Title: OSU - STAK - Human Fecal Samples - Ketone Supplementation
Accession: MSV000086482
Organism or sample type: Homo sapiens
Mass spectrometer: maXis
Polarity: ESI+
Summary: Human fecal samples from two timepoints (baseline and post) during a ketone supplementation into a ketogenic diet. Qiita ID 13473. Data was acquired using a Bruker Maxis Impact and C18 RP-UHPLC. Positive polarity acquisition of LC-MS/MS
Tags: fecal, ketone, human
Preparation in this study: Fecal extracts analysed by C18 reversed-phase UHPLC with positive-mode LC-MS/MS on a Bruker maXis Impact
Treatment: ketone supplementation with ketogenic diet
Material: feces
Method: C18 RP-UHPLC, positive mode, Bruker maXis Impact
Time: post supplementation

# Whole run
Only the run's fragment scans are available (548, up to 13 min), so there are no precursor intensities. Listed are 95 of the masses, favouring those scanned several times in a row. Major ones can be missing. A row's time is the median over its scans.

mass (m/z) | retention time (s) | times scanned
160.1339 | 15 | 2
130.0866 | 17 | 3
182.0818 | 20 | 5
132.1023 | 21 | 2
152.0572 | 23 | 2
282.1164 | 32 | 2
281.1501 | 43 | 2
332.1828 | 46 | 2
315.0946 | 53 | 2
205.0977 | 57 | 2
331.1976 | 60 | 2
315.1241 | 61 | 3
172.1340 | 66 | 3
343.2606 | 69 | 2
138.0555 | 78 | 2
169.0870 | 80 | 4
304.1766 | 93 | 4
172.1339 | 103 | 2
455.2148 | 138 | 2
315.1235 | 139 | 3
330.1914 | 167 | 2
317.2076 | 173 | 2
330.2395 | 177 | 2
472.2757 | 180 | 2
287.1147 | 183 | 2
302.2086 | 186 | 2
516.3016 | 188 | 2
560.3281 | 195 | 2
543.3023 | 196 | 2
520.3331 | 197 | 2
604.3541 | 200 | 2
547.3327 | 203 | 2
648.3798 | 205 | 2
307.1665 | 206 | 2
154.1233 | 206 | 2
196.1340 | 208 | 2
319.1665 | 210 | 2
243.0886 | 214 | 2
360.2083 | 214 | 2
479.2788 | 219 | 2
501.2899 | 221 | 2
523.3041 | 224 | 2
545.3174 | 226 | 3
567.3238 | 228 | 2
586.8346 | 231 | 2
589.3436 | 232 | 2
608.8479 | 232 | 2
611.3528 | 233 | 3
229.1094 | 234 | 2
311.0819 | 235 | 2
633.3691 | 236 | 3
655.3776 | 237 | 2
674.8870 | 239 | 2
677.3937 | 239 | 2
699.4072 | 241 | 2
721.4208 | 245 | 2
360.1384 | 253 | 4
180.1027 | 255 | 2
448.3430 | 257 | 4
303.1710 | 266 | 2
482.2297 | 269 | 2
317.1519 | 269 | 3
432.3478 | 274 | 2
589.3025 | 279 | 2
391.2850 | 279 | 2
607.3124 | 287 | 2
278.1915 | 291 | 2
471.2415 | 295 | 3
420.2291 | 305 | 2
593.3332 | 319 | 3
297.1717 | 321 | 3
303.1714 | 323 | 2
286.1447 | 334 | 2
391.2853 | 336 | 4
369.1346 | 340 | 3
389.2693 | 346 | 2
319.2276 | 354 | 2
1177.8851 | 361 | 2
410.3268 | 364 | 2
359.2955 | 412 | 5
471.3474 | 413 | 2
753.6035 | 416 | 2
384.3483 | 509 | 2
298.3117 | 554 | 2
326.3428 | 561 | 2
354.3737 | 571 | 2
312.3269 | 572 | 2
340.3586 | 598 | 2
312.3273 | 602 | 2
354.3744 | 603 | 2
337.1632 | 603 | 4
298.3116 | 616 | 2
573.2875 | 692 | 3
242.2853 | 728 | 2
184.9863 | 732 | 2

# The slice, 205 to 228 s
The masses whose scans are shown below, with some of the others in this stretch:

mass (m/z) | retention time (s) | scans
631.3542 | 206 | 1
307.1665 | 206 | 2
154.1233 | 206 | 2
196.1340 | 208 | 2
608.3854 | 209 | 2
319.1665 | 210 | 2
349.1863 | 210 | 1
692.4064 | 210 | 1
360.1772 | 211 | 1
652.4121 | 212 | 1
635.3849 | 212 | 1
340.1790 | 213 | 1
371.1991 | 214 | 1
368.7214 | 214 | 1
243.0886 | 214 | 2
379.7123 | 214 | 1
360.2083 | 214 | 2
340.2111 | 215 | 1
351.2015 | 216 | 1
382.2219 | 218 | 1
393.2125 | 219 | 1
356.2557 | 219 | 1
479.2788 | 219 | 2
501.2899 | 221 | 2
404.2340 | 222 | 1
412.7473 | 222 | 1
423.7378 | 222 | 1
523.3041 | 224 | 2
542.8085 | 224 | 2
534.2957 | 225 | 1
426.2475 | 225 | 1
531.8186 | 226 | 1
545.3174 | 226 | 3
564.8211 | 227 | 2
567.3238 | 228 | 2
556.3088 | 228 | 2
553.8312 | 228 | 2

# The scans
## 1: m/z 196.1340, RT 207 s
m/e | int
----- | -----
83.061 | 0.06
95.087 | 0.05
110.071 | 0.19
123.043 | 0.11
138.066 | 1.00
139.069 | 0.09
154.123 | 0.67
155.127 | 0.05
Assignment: Losses from the precursor: C2H2O to 154.123. By mass alone: 95.087 C7H11+.

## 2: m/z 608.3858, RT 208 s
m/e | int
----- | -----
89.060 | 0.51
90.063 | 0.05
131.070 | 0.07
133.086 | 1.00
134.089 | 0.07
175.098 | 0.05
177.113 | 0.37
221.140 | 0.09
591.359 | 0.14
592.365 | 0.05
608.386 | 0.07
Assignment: Formula C26H54O14, ion [M+NH4]+. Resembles HO-PEG13-OH (OCCOCCOCCOCCOCCOCCOCCOCCOCCOCCOCCOCCOCCO) but not peak for peak; possibly an isomer.
Peaks:
  m/z 608.386 C26H58NO14+ (precursor)
  m/z 221.140 C10H21O5+
  m/z 177.113 C8H17O4+
  m/z 133.086 C6H13O3+
  m/z 89.060 C4H9O2+

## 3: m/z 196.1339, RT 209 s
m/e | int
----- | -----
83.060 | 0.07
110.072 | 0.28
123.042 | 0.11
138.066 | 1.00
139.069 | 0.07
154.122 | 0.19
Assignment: Losses from the precursor: C2H2O to 154.122.

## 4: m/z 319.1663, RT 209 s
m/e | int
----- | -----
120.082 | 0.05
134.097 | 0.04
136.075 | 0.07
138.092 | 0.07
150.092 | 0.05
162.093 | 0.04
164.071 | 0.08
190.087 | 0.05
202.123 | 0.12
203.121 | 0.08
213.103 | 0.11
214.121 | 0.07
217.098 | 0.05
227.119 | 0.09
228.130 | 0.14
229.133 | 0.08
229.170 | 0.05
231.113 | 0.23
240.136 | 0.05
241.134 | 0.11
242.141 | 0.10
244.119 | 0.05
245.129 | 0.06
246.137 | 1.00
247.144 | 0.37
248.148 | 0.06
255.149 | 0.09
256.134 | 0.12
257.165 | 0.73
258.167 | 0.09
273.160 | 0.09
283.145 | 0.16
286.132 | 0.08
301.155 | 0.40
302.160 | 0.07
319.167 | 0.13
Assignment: Ion C17H23N2O4+, likely [M+H]+ of C17H22N2O4; structure open.
Peaks:
  m/z 319.167 C17H23N2O4+ (precursor)
  m/z 301.155 C17H21N2O3+ loss of H2O
  m/z 283.145 C17H19N2O2+ loss of 2 H2O
  m/z 273.160 C16H21N2O2+ loss of CH2O2
  m/z 257.165 C16H21N2O+ loss of CH2O3
  m/z 256.134 C16H18NO2+ loss of CH5NO2
  m/z 255.149 C16H19N2O+ loss of CH2O2 + H2O
  m/z 247.144 C14H19N2O2+ loss of C3H4O2
  m/z 246.137 C14H18N2O2+•
  m/z 245.129 C14H17N2O2+ loss of C3H6O2
  m/z 241.134 C15H17N2O+ loss of C2H6O3
  m/z 231.113 C13H15N2O2+ loss of C4H8O2
  m/z 229.170 C15H21N2+ loss of C2H2O4
  m/z 229.133 C14H17N2O+ loss of C3H6O3
  m/z 227.119 C14H15N2O+ loss of C3H8O3
  m/z 217.098 C12H13N2O2+
  m/z 213.103 C13H13N2O+
  m/z 202.123 C13H16NO+
  m/z 190.087 C11H12NO2+
  m/z 164.071 C9H10NO2+
  m/z 162.093 C10H12NO+
  m/z 150.092 C9H12NO+
  m/z 138.092 C8H12NO+
  m/z 136.075 C8H10NO+
  m/z 134.097 C9H12N+
  m/z 120.082 C8H10N+

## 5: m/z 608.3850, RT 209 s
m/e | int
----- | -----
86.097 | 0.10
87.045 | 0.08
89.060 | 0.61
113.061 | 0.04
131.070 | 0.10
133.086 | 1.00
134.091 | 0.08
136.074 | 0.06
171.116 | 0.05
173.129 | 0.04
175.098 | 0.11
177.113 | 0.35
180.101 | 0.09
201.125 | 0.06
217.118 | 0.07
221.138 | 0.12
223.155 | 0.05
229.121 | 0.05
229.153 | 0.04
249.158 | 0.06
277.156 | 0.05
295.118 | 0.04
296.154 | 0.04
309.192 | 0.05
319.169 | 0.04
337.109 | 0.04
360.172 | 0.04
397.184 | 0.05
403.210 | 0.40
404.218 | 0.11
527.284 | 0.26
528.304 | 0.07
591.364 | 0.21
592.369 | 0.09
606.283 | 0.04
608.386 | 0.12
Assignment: Likely HO-PEG13-OH, OCCOCCOCCOCCOCCOCCOCCOCCOCCOCCOCCOCCOCCO (C26H54O14, [M+NH4]+). Class: Organooxygen compounds.
Peaks:
  m/z 608.386 C26H58NO14+ (precursor)
  m/z 591.364 C26H55O14+ loss of NH3
  m/z 528.304 C23H46NO12+
  m/z 319.169 C22H23O2+
  m/z 309.192 C14H29O7+
  m/z 295.118 C15H19O6+
  m/z 229.121 C15H17O2+
  m/z 223.155 C10H23O5+
  m/z 221.138 C10H21O5+
  m/z 177.113 C8H17O4+
  m/z 175.098 C8H15O4+
  m/z 171.116 C13H15+
  m/z 133.086 C6H13O3+
  m/z 131.070 C6H11O3+
  m/z 89.060 C4H9O2+
  m/z 87.045 C4H7O2+
Possible structures for C26H54O14 [M+NH4]+ (probability):
  HO-PEG13-OH, OCCOCCOCCOCCOCCOCCOCCOCCOCCOCCOCCOCCOCCO, p=89%
  not listed, p=11%

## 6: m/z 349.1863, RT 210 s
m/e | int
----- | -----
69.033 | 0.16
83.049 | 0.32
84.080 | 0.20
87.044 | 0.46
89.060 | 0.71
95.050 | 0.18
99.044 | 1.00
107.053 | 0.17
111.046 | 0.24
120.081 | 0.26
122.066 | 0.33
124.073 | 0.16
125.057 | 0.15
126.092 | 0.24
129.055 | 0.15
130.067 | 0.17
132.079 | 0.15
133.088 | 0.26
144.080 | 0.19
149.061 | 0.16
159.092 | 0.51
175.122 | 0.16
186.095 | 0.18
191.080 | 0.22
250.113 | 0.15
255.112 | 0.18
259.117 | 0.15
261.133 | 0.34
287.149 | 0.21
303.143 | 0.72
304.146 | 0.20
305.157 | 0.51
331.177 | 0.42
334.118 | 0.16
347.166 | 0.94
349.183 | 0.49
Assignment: Losses from the precursor: C2H6O to 303.143. By mass alone: 120.081 C8H10N+, 95.050 C6H7O+, 89.060 C4H9O2+, 87.044 C4H7O2+, 84.080 C5H10N+. Often a marker: 120.081 (phenylalanine immonium), 89.060 (polyethylene glycol unit), 84.080 (lysine or pipecolate immonium); isomers are possible.

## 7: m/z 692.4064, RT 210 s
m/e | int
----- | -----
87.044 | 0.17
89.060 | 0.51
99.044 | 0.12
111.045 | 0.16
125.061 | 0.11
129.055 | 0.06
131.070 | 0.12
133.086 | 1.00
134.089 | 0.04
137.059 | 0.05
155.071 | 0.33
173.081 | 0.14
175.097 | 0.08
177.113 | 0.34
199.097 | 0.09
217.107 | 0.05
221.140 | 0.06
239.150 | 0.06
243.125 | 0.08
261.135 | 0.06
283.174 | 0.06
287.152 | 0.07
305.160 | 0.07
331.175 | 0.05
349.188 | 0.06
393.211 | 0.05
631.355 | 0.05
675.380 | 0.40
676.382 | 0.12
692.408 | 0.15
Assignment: Ion C30H62NO16+, likely [M+NH4]+ of C30H58O16; structure open.
Peaks:
  m/z 692.408 C30H62NO16+ (precursor)
  m/z 675.380 C30H59O16+ loss of NH3
  m/z 631.355 C28H55O15+ loss of C2H7NO
  m/z 349.188 C16H29O8+
  m/z 331.175 C16H27O7+
  m/z 305.160 C14H25O7+
  m/z 283.174 C12H27O7+
  m/z 261.135 C12H21O6+
  m/z 243.125 C12H19O5+
  m/z 239.150 C10H23O6+
  m/z 221.140 C10H21O5+
  m/z 217.107 C10H17O5+
  m/z 199.097 C10H15O4+
  m/z 177.113 C8H17O4+
  m/z 175.097 C8H15O4+
  m/z 173.081 C8H13O4+
  m/z 155.071 C8H11O3+
  m/z 137.059 C8H9O2+
  m/z 133.086 C6H13O3+
  m/z 131.070 C6H11O3+
  m/z 129.055 C6H9O3+
  m/z 125.061 C7H9O2+
  m/z 111.045 C6H7O2+
  m/z 99.044 C5H7O2+
  m/z 89.060 C4H9O2+
  m/z 87.044 C4H7O2+
Possible structures for C30H58O16 [M+NH4]+ (probability):
  OCCOCCOCCOCCOCCOCCOC1COC2C(OCCOCCOCCOCCOCCOCCO)COC12 (in silico), p=8%
  O=C(O)CCCCC(=O)OCCOCCOCCOCCOCCOCCOCCOCCOCCOCCOCCOCCO, p=4%
  O=C(CCCCC(=O)OCCOCCOCCOCCOCCOCCO)OCCOCCOCCOCCOCCOCCO (in silico), p=3%
  not listed, p=85%

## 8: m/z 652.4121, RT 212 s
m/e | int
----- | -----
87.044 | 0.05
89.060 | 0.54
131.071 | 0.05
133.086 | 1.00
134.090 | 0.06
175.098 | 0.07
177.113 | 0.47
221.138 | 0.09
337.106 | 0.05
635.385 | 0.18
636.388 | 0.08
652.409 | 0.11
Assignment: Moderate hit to HO-PEG14-OH, OCCOCCOCCOCCOCCOCCOCCOCCOCCOCCOCCOCCOCCOCCO; C28H58O15 as [M+NH4]+. The formula is firmer than the structure.
Peaks:
  m/z 652.409 C28H62NO15+ (precursor)
  m/z 635.385 C28H59O15+ loss of NH3
  m/z 221.138 C10H21O5+
  m/z 177.113 C8H17O4+
  m/z 175.098 C8H15O4+
  m/z 133.086 C6H13O3+
  m/z 131.071 C6H11O3+
  m/z 89.060 C4H9O2+
  m/z 87.044 C4H7O2+

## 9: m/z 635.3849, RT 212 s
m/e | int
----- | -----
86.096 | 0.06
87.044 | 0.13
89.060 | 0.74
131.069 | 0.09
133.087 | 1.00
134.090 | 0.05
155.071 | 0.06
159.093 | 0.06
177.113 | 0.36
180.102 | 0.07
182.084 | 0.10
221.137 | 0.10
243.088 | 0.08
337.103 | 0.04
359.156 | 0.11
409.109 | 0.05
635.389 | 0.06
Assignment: Elutes with scan 8, and the two masses fit one molecule, C28H58O15, as [M+NH4]+ there and [M+H]+ here. [M+H]+ of C28H58O15; best candidate, uncertain: HO-PEG14-OH, OCCOCCOCCOCCOCCOCCOCCOCCOCCOCCOCCOCCOCCOCCO. Class: Organooxygen compounds.
Peaks:
  m/z 635.389 C28H59O15+ (precursor)
  m/z 359.156 C13H27O11+
  m/z 243.088 C11H15O6+
  m/z 177.113 C8H17O4+
  m/z 155.071 C8H11O3+
  m/z 133.087 C6H13O3+
  m/z 89.060 C4H9O2+
  m/z 87.044 C4H7O2+
Possible structures for C28H58O15 [M+H]+ (probability):
  HO-PEG14-OH, OCCOCCOCCOCCOCCOCCOCCOCCOCCOCCOCCOCCOCCOCCO, p=64%
  not listed, p=36%

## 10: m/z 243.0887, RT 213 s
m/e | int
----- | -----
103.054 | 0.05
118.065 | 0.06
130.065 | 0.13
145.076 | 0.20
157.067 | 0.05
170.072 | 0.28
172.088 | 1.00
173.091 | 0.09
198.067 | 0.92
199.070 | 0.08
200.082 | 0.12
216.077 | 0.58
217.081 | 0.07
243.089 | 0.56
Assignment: Neutral formula C12H10N4O2 ([M+H]+); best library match lumichrome, SMILES Cc1cc2nc3[nH]c(=O)[nH]c(=O)c3nc2cc1C. No standard was run, so an isomer is possible. Belongs to Pteridines and derivatives.
Peaks:
  m/z 243.089 C12H11N4O2+ (precursor)
  m/z 216.077 C11H10N3O2+ loss of HCN
  m/z 200.082 C11H10N3O+ loss of HNCO
  m/z 198.067 C11H8N3O+ loss of CH3NO
  m/z 172.088 C10H10N3+ loss of C2HNO2
  m/z 170.072 C10H8N3+ loss of C2H3NO2
  m/z 145.076 C9H9N2+ loss of C3H2N2O2
  m/z 130.065 C9H8N+
  m/z 118.065 C8H8N+
  m/z 103.054 C8H7+

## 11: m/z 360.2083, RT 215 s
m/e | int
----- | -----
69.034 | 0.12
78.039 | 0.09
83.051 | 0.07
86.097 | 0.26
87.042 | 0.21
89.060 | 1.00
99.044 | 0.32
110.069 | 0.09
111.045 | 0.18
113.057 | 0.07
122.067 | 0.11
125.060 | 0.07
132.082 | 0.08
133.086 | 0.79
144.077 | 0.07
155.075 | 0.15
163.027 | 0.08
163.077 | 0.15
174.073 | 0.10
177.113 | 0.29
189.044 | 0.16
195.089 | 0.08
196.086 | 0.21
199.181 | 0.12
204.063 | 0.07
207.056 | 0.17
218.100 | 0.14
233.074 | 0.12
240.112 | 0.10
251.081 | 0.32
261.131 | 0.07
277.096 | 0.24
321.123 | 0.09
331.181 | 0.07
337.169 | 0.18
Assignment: By mass alone: 132.082 C9H10N+, 89.060 C4H9O2+, 86.097 C5H12N+. Often a marker: 89.060 (polyethylene glycol unit), 86.097 (leucine or isoleucine immonium); isomers are possible.

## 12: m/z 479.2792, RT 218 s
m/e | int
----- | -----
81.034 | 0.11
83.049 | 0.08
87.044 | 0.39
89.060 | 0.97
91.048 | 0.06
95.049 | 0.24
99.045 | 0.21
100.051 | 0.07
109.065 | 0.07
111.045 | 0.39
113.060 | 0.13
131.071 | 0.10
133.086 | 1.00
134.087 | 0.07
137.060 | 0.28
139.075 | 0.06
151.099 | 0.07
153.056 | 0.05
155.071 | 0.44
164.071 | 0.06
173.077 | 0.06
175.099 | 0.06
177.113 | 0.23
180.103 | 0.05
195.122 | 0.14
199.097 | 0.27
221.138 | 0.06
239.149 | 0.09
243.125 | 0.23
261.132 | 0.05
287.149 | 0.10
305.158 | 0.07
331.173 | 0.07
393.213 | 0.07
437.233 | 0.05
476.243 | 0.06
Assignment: By mass alone: 155.071 C8H11O3+, 153.056 C8H9O3+, 89.060 C4H9O2+, 87.044 C4H7O2+, 81.034 C5H5O+. Often a marker: 89.060 (polyethylene glycol unit); isomers are possible.

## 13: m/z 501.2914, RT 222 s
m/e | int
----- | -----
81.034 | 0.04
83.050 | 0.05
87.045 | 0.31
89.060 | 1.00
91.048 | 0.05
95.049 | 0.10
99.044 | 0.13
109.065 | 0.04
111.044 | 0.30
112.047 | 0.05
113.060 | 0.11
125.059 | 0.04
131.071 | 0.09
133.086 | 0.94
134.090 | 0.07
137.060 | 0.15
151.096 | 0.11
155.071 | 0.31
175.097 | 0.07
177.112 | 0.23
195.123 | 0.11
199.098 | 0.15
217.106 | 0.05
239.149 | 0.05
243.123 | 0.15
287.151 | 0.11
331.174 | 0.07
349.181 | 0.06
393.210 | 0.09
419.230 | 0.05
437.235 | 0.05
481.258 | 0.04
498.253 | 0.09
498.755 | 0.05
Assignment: By mass alone: 89.060 C4H9O2+, 87.045 C4H7O2+, 83.050 C5H7O+. Often a marker: 89.060 (polyethylene glycol unit); isomers are possible. Candidate ion formulas, none certain: C26H45O7S+, score 0.12.

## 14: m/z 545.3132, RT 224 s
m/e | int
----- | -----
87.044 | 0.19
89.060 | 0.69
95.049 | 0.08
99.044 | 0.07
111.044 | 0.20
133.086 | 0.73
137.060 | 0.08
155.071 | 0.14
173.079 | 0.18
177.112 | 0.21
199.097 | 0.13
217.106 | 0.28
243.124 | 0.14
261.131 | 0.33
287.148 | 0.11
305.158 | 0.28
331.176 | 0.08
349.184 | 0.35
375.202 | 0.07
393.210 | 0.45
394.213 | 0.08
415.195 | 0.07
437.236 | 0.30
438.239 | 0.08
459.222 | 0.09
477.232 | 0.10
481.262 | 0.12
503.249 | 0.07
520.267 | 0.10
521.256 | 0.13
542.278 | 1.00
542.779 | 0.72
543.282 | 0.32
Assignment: By mass alone: 89.060 C4H9O2+, 87.044 C4H7O2+. Often a marker: 89.060 (polyethylene glycol unit); isomers are possible.

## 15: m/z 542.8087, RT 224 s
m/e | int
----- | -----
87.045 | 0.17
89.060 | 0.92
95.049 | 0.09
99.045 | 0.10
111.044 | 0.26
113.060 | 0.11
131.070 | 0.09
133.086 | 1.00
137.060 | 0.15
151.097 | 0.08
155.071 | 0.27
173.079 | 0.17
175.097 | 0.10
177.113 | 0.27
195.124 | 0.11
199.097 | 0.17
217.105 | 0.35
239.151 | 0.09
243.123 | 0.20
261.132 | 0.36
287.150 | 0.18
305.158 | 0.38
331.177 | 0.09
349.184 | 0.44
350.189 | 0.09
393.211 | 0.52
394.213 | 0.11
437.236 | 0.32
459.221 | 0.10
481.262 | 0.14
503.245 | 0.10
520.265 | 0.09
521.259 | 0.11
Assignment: By mass alone: 99.045 C5H7O2+, 89.060 C4H9O2+, 87.045 C4H7O2+. Often a marker: 89.060 (polyethylene glycol unit); isomers are possible.

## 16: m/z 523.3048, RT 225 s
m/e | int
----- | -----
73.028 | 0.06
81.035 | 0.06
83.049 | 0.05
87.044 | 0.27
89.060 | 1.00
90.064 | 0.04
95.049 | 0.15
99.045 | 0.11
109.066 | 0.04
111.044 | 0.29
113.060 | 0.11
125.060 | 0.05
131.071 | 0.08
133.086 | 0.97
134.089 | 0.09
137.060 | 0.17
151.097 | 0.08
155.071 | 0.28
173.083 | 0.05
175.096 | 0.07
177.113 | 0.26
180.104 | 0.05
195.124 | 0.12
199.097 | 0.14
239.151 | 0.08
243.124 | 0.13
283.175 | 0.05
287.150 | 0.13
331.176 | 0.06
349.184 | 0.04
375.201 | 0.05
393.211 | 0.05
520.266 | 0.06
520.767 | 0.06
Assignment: By mass alone: 131.071 C6H11O3+, 99.045 C5H7O2+, 89.060 C4H9O2+, 87.044 C4H7O2+, 81.035 C5H5O+, 73.028 C3H5O2+. Often a marker: 89.060 (polyethylene glycol unit); isomers are possible. Candidate ion formulas, none certain: C25H48O9P+, score 0.31.

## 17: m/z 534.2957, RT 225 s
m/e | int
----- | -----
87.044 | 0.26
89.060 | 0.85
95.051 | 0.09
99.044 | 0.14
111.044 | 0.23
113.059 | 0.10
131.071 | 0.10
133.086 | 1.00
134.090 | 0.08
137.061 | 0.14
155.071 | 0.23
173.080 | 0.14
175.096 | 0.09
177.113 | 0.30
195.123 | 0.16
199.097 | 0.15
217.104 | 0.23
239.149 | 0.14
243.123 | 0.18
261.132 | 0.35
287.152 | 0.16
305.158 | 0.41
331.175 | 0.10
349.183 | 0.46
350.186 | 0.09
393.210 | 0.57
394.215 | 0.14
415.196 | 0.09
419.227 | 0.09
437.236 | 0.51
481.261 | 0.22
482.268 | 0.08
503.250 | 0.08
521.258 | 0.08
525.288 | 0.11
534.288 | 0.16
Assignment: By mass alone: 89.060 C4H9O2+, 87.044 C4H7O2+. Often a marker: 89.060 (polyethylene glycol unit); isomers are possible.

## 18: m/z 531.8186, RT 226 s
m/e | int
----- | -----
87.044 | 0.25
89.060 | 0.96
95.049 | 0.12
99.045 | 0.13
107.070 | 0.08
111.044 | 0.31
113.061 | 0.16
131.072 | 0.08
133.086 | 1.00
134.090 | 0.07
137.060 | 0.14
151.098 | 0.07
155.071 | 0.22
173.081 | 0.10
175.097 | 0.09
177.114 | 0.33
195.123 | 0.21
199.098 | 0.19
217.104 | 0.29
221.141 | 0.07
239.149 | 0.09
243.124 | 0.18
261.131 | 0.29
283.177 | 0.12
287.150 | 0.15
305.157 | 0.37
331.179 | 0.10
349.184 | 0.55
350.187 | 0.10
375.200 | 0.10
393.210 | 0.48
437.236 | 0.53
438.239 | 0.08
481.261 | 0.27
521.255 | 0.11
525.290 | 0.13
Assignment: By mass alone: 107.070 C4H11O3+, 99.045 C5H7O2+, 89.060 C4H9O2+, 87.044 C4H7O2+. Often a marker: 89.060 (polyethylene glycol unit); isomers are possible.

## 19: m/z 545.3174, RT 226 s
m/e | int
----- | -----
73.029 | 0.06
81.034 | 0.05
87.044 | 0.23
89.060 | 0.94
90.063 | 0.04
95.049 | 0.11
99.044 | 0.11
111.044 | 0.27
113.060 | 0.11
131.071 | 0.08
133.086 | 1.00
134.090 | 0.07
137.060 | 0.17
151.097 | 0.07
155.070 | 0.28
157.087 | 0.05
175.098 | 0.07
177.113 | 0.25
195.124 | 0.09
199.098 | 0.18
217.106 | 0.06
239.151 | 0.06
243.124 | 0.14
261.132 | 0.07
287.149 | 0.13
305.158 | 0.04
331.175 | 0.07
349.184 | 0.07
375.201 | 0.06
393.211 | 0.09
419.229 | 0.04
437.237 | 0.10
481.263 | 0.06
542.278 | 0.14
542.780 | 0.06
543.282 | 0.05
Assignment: By mass alone: 89.060 C4H9O2+, 87.044 C4H7O2+, 81.034 C5H5O+, 73.029 C3H5O2+. Often a marker: 89.060 (polyethylene glycol unit); isomers are possible.

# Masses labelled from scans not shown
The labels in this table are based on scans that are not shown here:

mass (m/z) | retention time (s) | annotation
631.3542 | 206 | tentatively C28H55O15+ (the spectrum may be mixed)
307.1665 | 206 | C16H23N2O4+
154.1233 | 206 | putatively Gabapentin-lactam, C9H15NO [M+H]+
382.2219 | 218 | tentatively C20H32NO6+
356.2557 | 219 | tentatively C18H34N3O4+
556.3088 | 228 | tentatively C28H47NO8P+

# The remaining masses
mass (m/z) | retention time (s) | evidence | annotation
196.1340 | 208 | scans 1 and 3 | unlabelled
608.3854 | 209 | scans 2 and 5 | likely HO-PEG13-OH, C26H54O14 [M+NH4]+, usually a lab contaminant
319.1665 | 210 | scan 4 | probably C17H22N2O4 [M+H]+
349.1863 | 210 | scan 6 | unlabelled
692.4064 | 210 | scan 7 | probably C30H58O16 [M+NH4]+, in a PEG-type series, so probably a contaminant
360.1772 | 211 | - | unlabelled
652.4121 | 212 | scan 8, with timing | probably [M+NH4]+ of the molecule that gives 635.3849 (tentatively HO-PEG14-OH), usually a lab contaminant
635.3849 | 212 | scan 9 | tentatively HO-PEG14-OH, C28H58O15 [M+H]+, usually a lab contaminant
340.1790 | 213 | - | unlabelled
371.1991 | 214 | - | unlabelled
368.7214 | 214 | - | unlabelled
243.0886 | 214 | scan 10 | putatively lumichrome, C12H10N4O2 [M+H]+
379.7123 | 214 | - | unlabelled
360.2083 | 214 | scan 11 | unlabelled
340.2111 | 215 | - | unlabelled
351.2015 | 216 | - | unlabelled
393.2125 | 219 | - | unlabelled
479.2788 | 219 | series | probably a PEG-type polymer or detergent, one of a series with steps of C2H4O
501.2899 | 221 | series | probably a PEG-type polymer or detergent, one of a series with steps of C2H4O
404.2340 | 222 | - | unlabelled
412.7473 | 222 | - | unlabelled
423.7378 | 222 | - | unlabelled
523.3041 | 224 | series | probably a PEG-type polymer or detergent, one of a series with steps of C2H4O
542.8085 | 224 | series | probably a PEG-type polymer or detergent, one of a series with steps of C2H4O
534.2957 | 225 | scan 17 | unlabelled
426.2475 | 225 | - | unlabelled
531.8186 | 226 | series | probably a PEG-type polymer or detergent, one of a series with steps of C2H4O
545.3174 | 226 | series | probably a PEG-type polymer or detergent, one of a series with steps of C2H4O
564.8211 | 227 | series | probably a PEG-type polymer or detergent, one of a series with steps of C2H4O
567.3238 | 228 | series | probably a PEG-type polymer or detergent, one of a series with steps of C2H4O
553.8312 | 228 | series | probably a PEG-type polymer or detergent, one of a series with steps of C2H4O

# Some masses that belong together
- At 212 s, 2 masses probably come from one molecule, tentatively HO-PEG14-OH (C28H58O15), usually a lab contaminant: 635.3849 [M+H]+ and 652.4121 [M+NH4]+.